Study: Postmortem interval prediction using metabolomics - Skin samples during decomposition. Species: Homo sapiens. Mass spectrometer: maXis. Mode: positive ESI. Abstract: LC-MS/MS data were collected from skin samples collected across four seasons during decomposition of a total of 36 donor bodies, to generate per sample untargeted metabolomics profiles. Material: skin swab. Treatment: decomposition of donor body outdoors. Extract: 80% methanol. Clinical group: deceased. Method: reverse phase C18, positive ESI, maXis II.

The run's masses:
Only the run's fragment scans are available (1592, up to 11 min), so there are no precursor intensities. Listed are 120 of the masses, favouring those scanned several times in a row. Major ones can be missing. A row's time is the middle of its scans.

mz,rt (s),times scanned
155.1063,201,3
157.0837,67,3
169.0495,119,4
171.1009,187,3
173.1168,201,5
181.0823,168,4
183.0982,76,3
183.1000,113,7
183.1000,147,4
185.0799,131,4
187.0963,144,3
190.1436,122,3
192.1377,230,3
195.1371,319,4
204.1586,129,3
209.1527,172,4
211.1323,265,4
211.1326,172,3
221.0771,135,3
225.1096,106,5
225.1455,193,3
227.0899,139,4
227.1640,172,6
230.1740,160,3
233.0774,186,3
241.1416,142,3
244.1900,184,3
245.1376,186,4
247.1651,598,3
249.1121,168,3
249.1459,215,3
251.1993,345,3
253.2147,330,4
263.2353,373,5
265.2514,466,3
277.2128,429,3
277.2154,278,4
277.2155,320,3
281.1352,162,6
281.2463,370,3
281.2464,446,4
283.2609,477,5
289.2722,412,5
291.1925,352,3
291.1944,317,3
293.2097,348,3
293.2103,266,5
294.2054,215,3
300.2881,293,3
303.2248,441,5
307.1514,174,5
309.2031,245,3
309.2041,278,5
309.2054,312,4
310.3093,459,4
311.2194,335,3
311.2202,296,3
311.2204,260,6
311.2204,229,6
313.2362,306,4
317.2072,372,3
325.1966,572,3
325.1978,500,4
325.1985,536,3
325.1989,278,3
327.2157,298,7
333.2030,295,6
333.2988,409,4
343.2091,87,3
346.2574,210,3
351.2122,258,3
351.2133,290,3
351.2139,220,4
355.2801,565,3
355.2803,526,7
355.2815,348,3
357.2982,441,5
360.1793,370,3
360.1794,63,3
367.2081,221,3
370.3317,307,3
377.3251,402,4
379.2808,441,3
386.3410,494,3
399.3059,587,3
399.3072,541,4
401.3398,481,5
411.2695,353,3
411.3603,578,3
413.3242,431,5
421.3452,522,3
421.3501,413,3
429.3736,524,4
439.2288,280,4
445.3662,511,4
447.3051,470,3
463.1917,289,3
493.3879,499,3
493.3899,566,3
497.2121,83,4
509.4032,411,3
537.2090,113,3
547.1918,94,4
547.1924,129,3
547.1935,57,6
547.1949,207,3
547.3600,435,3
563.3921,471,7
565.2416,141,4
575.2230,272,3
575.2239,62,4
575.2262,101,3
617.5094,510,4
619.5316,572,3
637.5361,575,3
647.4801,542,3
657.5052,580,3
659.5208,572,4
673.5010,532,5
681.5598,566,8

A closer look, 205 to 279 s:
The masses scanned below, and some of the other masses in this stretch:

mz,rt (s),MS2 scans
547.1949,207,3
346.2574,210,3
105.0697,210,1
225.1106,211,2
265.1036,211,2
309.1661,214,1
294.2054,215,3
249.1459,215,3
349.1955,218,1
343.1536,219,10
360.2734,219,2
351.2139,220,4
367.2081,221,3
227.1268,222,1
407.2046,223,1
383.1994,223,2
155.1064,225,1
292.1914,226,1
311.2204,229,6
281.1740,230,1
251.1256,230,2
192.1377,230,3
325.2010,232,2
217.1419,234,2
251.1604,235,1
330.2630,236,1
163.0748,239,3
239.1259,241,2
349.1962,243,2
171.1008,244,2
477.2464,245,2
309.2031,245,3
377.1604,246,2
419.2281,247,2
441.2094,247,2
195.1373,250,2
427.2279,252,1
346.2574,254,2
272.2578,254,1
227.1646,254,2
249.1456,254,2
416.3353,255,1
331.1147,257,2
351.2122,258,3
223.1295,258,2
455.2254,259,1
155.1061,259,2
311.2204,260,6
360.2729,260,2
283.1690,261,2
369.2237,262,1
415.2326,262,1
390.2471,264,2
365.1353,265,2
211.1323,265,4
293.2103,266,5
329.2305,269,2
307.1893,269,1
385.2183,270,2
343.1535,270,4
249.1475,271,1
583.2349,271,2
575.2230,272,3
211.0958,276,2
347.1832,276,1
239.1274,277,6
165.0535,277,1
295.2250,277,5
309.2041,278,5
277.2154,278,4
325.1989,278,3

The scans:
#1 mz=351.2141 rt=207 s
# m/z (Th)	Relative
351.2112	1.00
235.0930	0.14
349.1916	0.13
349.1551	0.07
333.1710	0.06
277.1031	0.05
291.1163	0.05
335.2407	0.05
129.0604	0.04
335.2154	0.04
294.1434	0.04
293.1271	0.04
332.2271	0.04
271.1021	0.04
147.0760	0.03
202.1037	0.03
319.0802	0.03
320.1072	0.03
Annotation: Tentative composition C18H32NaO5+. This ion alone may not settle the call.

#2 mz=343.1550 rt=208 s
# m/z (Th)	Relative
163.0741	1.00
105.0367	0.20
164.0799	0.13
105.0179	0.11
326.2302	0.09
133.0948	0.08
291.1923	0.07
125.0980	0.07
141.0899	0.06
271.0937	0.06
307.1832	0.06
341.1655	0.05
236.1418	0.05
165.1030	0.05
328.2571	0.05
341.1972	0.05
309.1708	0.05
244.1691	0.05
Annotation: Tentatively Di(propylene glycol) dibenzoate, CC(COCC(C)OC(=O)c1ccccc1)OC(=O)c1ccccc1 (C20H22O5, [M+H]+). Estimated probability 0.54.
Annotated peaks:
  105.0179: C3H5O4+
  141.0899: C8H13O2+
  163.0741: C10H11O2+
  271.0937: C16H15O4+ (C4H8O lost)
Chance of each structure for C20H22O5 [M+H]+:
  Di(propylene glycol) dibenzoate, CC(COCC(C)OC(=O)c1ccccc1)OC(=O)c1ccccc1 (54%)
  2-(2-benzoyloxypropoxy)propyl benzoate, CC(COC(=O)c1ccccc1)OCC(C)OC(=O)c1ccccc1 (6%)
  3-(3-benzoyloxypropoxy)propyl benzoate, O=C(OCCCOCCCOC(=O)c1ccccc1)c1ccccc1 (5%)
  none of these (35%)

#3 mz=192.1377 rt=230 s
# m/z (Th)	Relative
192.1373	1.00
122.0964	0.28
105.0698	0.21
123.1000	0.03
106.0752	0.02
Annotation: C12H18NO+; most likely C12H17NO as [M+H]+. No structure assigned. Estimated probability 0.99.
Annotated peaks:
  105.0698: C8H9+ (C4H9NO lost)
  122.0964: C8H12N+ (C4H6O lost)
  192.1373: precursor
Chance of each structure for C12H17NO [M+H]+:
  N-Phenethylisobutyramide, CC(C)C(=O)NCCc1ccccc1 (24%)
  C4 0 N-Acyl 2-phenylethylamine, CCCC(=O)NCCc1ccccc1 (13%)
  none of these (63%)

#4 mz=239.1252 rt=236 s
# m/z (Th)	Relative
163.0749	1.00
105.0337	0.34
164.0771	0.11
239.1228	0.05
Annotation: C13H19O4+; most likely C13H18O4 as [M+H]+. No structure assigned. Estimated probability 1.00.
Annotated peaks:
  105.0337: C7H5O+
  163.0749: C10H11O2+ (C3H8O2 lost)

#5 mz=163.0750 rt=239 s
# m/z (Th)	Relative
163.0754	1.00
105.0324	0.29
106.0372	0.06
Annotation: Composition C10H11O2+; not identified further. Possibly formed in the source. Estimated probability 1.00.
Annotated peaks:
  105.0324: C7H5O+ (C3H6O lost)
  163.0754: precursor

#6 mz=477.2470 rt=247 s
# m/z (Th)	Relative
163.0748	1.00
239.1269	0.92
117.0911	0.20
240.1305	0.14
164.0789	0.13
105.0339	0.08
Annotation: Composition C26H37O8+; not identified further. Estimated probability 0.99.
Annotated peaks:
  105.0339: C7H5O+
  117.0911: C6H13O2+
  163.0748: C10H11O2+
  239.1269: C13H19O4+

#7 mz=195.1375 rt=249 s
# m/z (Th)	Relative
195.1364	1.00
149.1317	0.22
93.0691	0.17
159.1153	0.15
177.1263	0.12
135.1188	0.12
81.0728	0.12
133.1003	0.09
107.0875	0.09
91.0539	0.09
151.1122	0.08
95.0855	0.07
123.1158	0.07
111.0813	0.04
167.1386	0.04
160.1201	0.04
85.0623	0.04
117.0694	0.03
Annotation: Composition C12H19O2+; not identified further. Estimated probability 1.00.
Annotated peaks:
  91.0539: C7H7+
  93.0691: C7H9+
  95.0855: C7H11+
  111.0813: C7H11O+ (C5H8O lost)
  117.0694: C9H9+
  123.1158: C9H15+ (C3H4O2 lost)
  133.1003: C10H13+ (C2H6O2 lost)
  149.1317: C11H17+ (CH2O2 lost)
  151.1122: C10H15O+ (C2H4O lost)
  159.1153: C12H15+ (2 H2O lost)
  177.1263: C12H17O+ (H2O lost)
  195.1364: precursor

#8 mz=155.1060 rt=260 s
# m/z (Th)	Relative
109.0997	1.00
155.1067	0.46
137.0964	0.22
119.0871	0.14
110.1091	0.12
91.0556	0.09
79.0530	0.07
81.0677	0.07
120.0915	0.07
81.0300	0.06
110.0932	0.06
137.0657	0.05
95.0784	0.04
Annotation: Composition C9H15O2+; not identified further. Estimated probability 1.00.
Annotated peaks:
  79.0530: C6H7+ (C3H8O2 lost)
  91.0556: C7H7+
  109.0997: C8H13+ (CH2O2 lost)
  119.0871: C9H11+ (2 H2O lost)
  137.0964: C9H13O+ (H2O lost)
  155.1067: precursor

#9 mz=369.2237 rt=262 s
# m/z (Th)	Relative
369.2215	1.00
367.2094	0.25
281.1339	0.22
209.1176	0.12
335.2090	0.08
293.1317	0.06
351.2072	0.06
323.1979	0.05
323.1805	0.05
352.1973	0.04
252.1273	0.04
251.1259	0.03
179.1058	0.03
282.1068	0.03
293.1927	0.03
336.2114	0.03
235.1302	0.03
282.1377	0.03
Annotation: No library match. No confident formula. Mass differences fit NH3 to 352.1973, C2H6O to 323.1805.

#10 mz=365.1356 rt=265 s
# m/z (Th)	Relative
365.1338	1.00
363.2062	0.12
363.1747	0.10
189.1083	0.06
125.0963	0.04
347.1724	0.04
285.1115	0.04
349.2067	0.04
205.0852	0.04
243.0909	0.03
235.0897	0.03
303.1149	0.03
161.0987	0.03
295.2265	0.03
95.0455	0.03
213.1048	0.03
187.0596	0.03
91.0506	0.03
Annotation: Composition C20H22NaO5+; not identified further. This ion alone may not settle the call.

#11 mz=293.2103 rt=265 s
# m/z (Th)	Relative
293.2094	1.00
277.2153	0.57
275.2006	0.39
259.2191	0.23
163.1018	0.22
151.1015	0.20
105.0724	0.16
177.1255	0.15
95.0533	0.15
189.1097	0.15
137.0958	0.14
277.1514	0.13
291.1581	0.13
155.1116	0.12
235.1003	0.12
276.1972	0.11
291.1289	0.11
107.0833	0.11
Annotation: Composition C18H29O3+; not identified further. This scan alone may not settle the call.

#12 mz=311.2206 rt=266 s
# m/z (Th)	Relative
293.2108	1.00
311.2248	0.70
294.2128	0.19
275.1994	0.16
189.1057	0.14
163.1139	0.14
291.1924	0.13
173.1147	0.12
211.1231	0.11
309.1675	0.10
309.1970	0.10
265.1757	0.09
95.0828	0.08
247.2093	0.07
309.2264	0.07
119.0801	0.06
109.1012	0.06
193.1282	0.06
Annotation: Composition C18H31O4+; not identified further. Estimated probability 0.95.
Annotated peaks:
  109.1012: C8H13+
  275.1994: C18H27O2+ (2 H2O lost)
  293.2108: C18H29O3+ (H2O lost)
  311.2248: precursor

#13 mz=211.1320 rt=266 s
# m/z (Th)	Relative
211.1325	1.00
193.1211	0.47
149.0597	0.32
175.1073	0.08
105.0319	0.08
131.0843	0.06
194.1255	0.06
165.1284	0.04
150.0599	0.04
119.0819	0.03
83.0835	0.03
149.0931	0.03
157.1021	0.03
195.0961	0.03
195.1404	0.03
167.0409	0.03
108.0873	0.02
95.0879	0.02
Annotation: Composition C12H19O3+; not identified further. This scan alone may not settle the call. Estimated probability 0.95.
Annotated peaks:
  105.0319: C7H5O+
  131.0843: C10H11+
  149.0597: C9H9O2+
  157.1021: C12H13+ (3 H2O lost)
  165.1284: C11H17O+ (CH2O2 lost)
  193.1211: C12H17O2+ (H2O lost)
  211.1325: precursor

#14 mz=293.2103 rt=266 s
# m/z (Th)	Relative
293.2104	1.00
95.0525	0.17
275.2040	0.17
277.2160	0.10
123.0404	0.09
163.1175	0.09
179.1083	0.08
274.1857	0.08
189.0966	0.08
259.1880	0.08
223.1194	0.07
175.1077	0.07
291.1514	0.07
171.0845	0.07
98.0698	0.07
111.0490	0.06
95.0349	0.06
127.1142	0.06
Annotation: Tentative composition C18H29O3+.

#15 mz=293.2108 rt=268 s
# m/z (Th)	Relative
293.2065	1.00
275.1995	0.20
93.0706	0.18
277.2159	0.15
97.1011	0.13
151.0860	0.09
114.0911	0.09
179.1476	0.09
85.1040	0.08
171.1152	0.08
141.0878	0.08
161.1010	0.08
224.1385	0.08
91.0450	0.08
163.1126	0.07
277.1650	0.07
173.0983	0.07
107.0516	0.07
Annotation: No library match. No confident formula. Mass differences fit H2O to 275.1995. Fragments with one fitting formula: 97.1011 C7H13+, 93.0706 C7H9+.

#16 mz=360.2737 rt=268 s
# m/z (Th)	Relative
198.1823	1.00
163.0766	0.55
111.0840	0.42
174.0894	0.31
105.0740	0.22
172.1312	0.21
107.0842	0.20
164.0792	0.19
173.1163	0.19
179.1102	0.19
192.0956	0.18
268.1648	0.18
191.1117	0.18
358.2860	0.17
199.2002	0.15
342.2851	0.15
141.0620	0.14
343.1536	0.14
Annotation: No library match. No confident formula.

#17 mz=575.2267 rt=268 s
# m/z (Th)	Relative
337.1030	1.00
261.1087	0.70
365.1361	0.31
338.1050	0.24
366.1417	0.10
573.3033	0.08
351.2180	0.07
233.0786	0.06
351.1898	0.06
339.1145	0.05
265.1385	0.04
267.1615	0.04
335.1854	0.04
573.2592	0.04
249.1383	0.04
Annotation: C31H36NaO9+; most likely C31H36O9 as [M+Na]+. No structure assigned. This scan alone may not settle the call. Estimated probability 0.72.
Annotated peaks:
  261.1087: C13H18NaO4+
  265.1385: C13H22NaO4+
  267.1615: C15H23O4+
  337.1030: C18H18NaO5+
  351.1898: C21H28NaO3+

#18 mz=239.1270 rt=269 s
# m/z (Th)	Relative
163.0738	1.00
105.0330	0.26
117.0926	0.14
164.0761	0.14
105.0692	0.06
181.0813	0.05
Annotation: C13H19O4+; most likely C13H18O4 as [M+H]+. No structure assigned. Estimated probability 0.96. Class: Benzene and substituted derivatives.
Annotated peaks:
  105.0330: C7H5O+
  105.0692: C8H9+
  117.0926: C6H13O2+
  163.0738: C10H11O2+ (C3H8O2 lost)

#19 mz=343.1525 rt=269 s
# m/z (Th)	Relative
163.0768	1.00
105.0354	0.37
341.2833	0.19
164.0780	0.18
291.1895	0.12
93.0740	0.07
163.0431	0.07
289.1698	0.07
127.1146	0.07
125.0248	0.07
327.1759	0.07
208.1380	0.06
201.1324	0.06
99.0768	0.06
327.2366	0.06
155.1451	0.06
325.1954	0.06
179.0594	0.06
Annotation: Tentatively Di(propylene glycol) dibenzoate, CC(COCC(C)OC(=O)c1ccccc1)OC(=O)c1ccccc1 (C20H22O5, [M+H]+). Estimated probability 0.54.
Annotated peaks:
  105.0354: C7H5O+
  125.0248: C6H5O3+
  163.0768: C10H11O2+
Chance of each structure for C20H22O5 [M+H]+:
  Di(propylene glycol) dibenzoate, CC(COCC(C)OC(=O)c1ccccc1)OC(=O)c1ccccc1 (54%)
  2-(2-benzoyloxypropoxy)propyl benzoate, CC(COC(=O)c1ccccc1)OCC(C)OC(=O)c1ccccc1 (7%)
  3-(3-benzoyloxypropoxy)propyl benzoate, O=C(OCCCOCCCOC(=O)c1ccccc1)c1ccccc1 (6%)
  none of these (33%)

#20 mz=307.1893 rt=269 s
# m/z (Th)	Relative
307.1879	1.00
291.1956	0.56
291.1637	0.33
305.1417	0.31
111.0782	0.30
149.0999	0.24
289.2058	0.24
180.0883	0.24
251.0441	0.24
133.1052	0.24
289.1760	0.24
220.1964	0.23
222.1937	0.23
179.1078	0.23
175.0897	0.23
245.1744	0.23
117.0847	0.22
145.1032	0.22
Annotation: Tentative composition C18H27O4+. This scan alone may not settle the call. Much of the strong signal is not assigned to this ion.

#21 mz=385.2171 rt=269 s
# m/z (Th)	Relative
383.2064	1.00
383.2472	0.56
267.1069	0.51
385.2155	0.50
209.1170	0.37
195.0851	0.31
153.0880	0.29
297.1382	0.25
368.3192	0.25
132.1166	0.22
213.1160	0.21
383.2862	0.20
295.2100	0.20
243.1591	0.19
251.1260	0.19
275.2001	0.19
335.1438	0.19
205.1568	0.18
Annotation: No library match. No confident formula. Mass differences fit C6H12O6 to 205.1568.

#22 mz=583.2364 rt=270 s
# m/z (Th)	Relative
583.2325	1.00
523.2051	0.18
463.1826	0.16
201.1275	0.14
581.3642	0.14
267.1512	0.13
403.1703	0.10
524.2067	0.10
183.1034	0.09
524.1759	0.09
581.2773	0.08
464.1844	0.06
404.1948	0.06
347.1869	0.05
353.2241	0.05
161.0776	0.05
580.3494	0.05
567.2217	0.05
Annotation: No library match. No confident formula. Mass differences fit C6H12O6 to 403.1703.

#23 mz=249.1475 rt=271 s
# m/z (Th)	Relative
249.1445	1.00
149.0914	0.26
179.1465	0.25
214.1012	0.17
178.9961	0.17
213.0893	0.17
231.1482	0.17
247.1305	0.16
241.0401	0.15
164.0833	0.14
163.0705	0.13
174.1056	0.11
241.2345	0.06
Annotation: Tentative composition C13H22NaO3+. This ion alone may not settle the call.

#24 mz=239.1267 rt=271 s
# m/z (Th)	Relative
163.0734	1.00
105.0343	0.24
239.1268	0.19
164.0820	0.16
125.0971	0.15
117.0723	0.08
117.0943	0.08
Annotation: Composition C13H19O4+; not identified further. This scan alone may not settle the call. Much of the strong signal is not assigned to this ion.

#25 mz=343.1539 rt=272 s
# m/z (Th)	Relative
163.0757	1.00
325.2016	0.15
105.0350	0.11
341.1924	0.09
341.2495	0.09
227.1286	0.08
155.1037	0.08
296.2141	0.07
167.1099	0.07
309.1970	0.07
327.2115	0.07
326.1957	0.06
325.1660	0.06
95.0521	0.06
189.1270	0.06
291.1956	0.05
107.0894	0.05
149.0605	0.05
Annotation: [M+H]+ of C20H22O5; a weak lead is Di(propylene glycol) dibenzoate, CC(COCC(C)OC(=O)c1ccccc1)OC(=O)c1ccccc1 or something close to it. Estimated probability 0.64.
Annotated peaks:
  105.0350: C7H5O+
  149.0605: C9H9O2+
  163.0757: C10H11O2+
  189.1270: C13H17O+
  227.1286: C12H19O4+
Chance of each structure for C20H22O5 [M+H]+:
  Di(propylene glycol) dibenzoate, CC(COCC(C)OC(=O)c1ccccc1)OC(=O)c1ccccc1 (43%)
  none of these (57%)

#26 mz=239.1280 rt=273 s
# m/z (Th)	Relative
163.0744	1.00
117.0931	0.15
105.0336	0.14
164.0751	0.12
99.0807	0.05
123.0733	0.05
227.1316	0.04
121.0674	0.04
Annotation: C13H19O4+; most likely C13H18O4 as [M+H]+. No structure assigned. This scan alone may not settle the call. Estimated probability 0.83.
Annotated peaks:
  99.0807: C6H11O+
  105.0336: C7H5O+
  163.0744: C10H11O2+ (C3H8O2 lost)
Chance of each structure for C13H18O4 [M+H]+:
  1-(2-hydroxypropoxy)propan-2-yl benzoate, CC(O)COCC(C)OC(=O)c1ccccc1 (24%)
  1-(1-hydroxypropan-2-yloxy)propan-2-yl benzoate, CC(CO)OCC(C)OC(=O)c1ccccc1 (5%)
  none of these (71%)

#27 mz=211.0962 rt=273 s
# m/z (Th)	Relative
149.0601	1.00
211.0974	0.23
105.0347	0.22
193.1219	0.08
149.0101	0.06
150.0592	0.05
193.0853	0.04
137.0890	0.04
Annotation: Likely 2-(2-Hydroxyethoxy)ethyl benzoate, O=C(OCCOCCO)c1ccccc1 (C11H14O4, [M+H]+). This scan alone may not settle the call. Estimated probability 0.77.
Annotated peaks:
  105.0347: C7H5O+ benzoyl
  149.0601: C9H9O2+ (C2H6O2 lost)
  193.0853: C11H13O3+ (H2O lost)
  211.0974: precursor
Chance of each structure for C11H14O4 [M+H]+:
  2-(2-Hydroxyethoxy)ethyl benzoate, O=C(OCCOCCO)c1ccccc1 (77%)
  none of these (23%)

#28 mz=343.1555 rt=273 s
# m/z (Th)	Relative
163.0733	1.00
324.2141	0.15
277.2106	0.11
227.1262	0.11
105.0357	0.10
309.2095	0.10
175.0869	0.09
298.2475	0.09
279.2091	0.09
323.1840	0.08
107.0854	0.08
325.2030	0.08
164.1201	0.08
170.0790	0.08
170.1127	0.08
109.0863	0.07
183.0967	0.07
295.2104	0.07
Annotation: Tentative composition C20H23O5+. Much of the strong signal is not assigned to this ion.

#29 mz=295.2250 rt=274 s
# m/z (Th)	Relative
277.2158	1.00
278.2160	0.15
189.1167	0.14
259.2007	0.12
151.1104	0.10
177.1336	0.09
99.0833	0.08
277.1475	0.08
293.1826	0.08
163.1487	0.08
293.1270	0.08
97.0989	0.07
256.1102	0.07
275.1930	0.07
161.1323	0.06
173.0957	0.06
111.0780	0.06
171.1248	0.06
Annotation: C18H31O3+; most likely C18H30O3 as [M+H]+. No structure assigned. Estimated probability 0.85.
Annotated peaks:
  151.1104: C10H15O+
  161.1323: C12H17+
  163.1487: C12H19+
  277.2158: C18H29O2+ (H2O lost)

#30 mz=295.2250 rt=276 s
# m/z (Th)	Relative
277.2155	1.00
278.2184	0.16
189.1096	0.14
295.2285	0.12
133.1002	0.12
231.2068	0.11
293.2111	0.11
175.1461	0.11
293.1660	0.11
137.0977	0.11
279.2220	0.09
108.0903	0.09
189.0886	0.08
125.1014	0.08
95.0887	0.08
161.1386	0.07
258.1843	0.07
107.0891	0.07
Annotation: C18H31O3+; most likely C18H30O3 as [M+H]+. No structure assigned. Estimated probability 0.74.
Annotated peaks:
  133.1002: C10H13+
  137.0977: C9H13O+
  277.2155: C18H29O2+ (H2O lost)
  295.2285: precursor

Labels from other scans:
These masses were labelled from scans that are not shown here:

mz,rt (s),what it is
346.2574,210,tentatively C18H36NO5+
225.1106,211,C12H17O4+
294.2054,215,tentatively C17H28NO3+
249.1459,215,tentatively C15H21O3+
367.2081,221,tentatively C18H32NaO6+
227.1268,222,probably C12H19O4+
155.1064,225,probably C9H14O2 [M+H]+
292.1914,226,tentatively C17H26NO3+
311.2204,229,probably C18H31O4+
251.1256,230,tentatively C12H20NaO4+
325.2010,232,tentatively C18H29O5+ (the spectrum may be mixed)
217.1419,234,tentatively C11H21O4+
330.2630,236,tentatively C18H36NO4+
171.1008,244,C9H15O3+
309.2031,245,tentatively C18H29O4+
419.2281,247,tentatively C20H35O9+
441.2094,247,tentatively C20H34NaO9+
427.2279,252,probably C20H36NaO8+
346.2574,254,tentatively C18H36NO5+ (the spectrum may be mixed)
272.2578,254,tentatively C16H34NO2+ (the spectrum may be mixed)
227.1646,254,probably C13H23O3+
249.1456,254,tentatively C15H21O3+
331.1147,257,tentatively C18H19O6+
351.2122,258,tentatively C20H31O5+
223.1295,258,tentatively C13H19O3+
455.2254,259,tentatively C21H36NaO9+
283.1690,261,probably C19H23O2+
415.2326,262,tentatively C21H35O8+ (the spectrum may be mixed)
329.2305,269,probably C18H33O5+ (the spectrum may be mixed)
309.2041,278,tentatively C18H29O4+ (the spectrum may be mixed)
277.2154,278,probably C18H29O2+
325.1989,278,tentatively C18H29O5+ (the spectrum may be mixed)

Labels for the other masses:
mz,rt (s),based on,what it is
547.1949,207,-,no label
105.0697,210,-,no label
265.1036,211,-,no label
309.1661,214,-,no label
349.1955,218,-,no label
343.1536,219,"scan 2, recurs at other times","tentatively Di(propylene glycol) dibenzoate, C20H22O5 [M+H]+, usually a lab contaminant (perhaps background, or a peak's tail)"
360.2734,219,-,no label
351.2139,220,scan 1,tentatively C18H32NaO5+
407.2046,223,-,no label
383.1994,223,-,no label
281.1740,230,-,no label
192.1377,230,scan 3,probably C12H17NO [M+H]+
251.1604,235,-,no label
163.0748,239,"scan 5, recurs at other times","C10H11O2+ (perhaps background, or a peak's tail)"
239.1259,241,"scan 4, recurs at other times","probably C13H18O4 [M+H]+ (perhaps background, or a peak's tail)"
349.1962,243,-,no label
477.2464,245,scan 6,C26H37O8+
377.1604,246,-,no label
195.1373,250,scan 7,C12H19O2+
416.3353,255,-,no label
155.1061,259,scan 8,C9H15O2+
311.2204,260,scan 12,C18H31O4+
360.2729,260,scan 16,no label
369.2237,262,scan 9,no label
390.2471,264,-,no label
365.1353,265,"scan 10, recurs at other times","probably C20H22NaO5+ (perhaps background, or a peak's tail)"
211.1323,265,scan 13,probably C12H19O3+
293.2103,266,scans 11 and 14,probably C18H29O3+
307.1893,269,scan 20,tentatively C18H27O4+ (the spectrum may be mixed)
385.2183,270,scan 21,no label
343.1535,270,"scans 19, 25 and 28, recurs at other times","tentatively Di(propylene glycol) dibenzoate, C20H22O5 [M+H]+, usually a lab contaminant (perhaps background, or a peak's tail)"
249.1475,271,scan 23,tentatively C13H22NaO3+
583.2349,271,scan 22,no label
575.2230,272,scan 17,probably C31H36O9 [M+Na]+
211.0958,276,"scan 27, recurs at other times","likely 2-(2-Hydroxyethoxy)ethyl benzoate, C11H14O4 [M+H]+, usually a lab contaminant (perhaps background, or a peak's tail)"
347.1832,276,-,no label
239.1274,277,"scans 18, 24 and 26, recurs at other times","probably C13H18O4 [M+H]+ (perhaps background, or a peak's tail)"
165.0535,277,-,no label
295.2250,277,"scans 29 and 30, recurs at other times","probably C18H30O3 [M+H]+ (perhaps background, or a peak's tail)"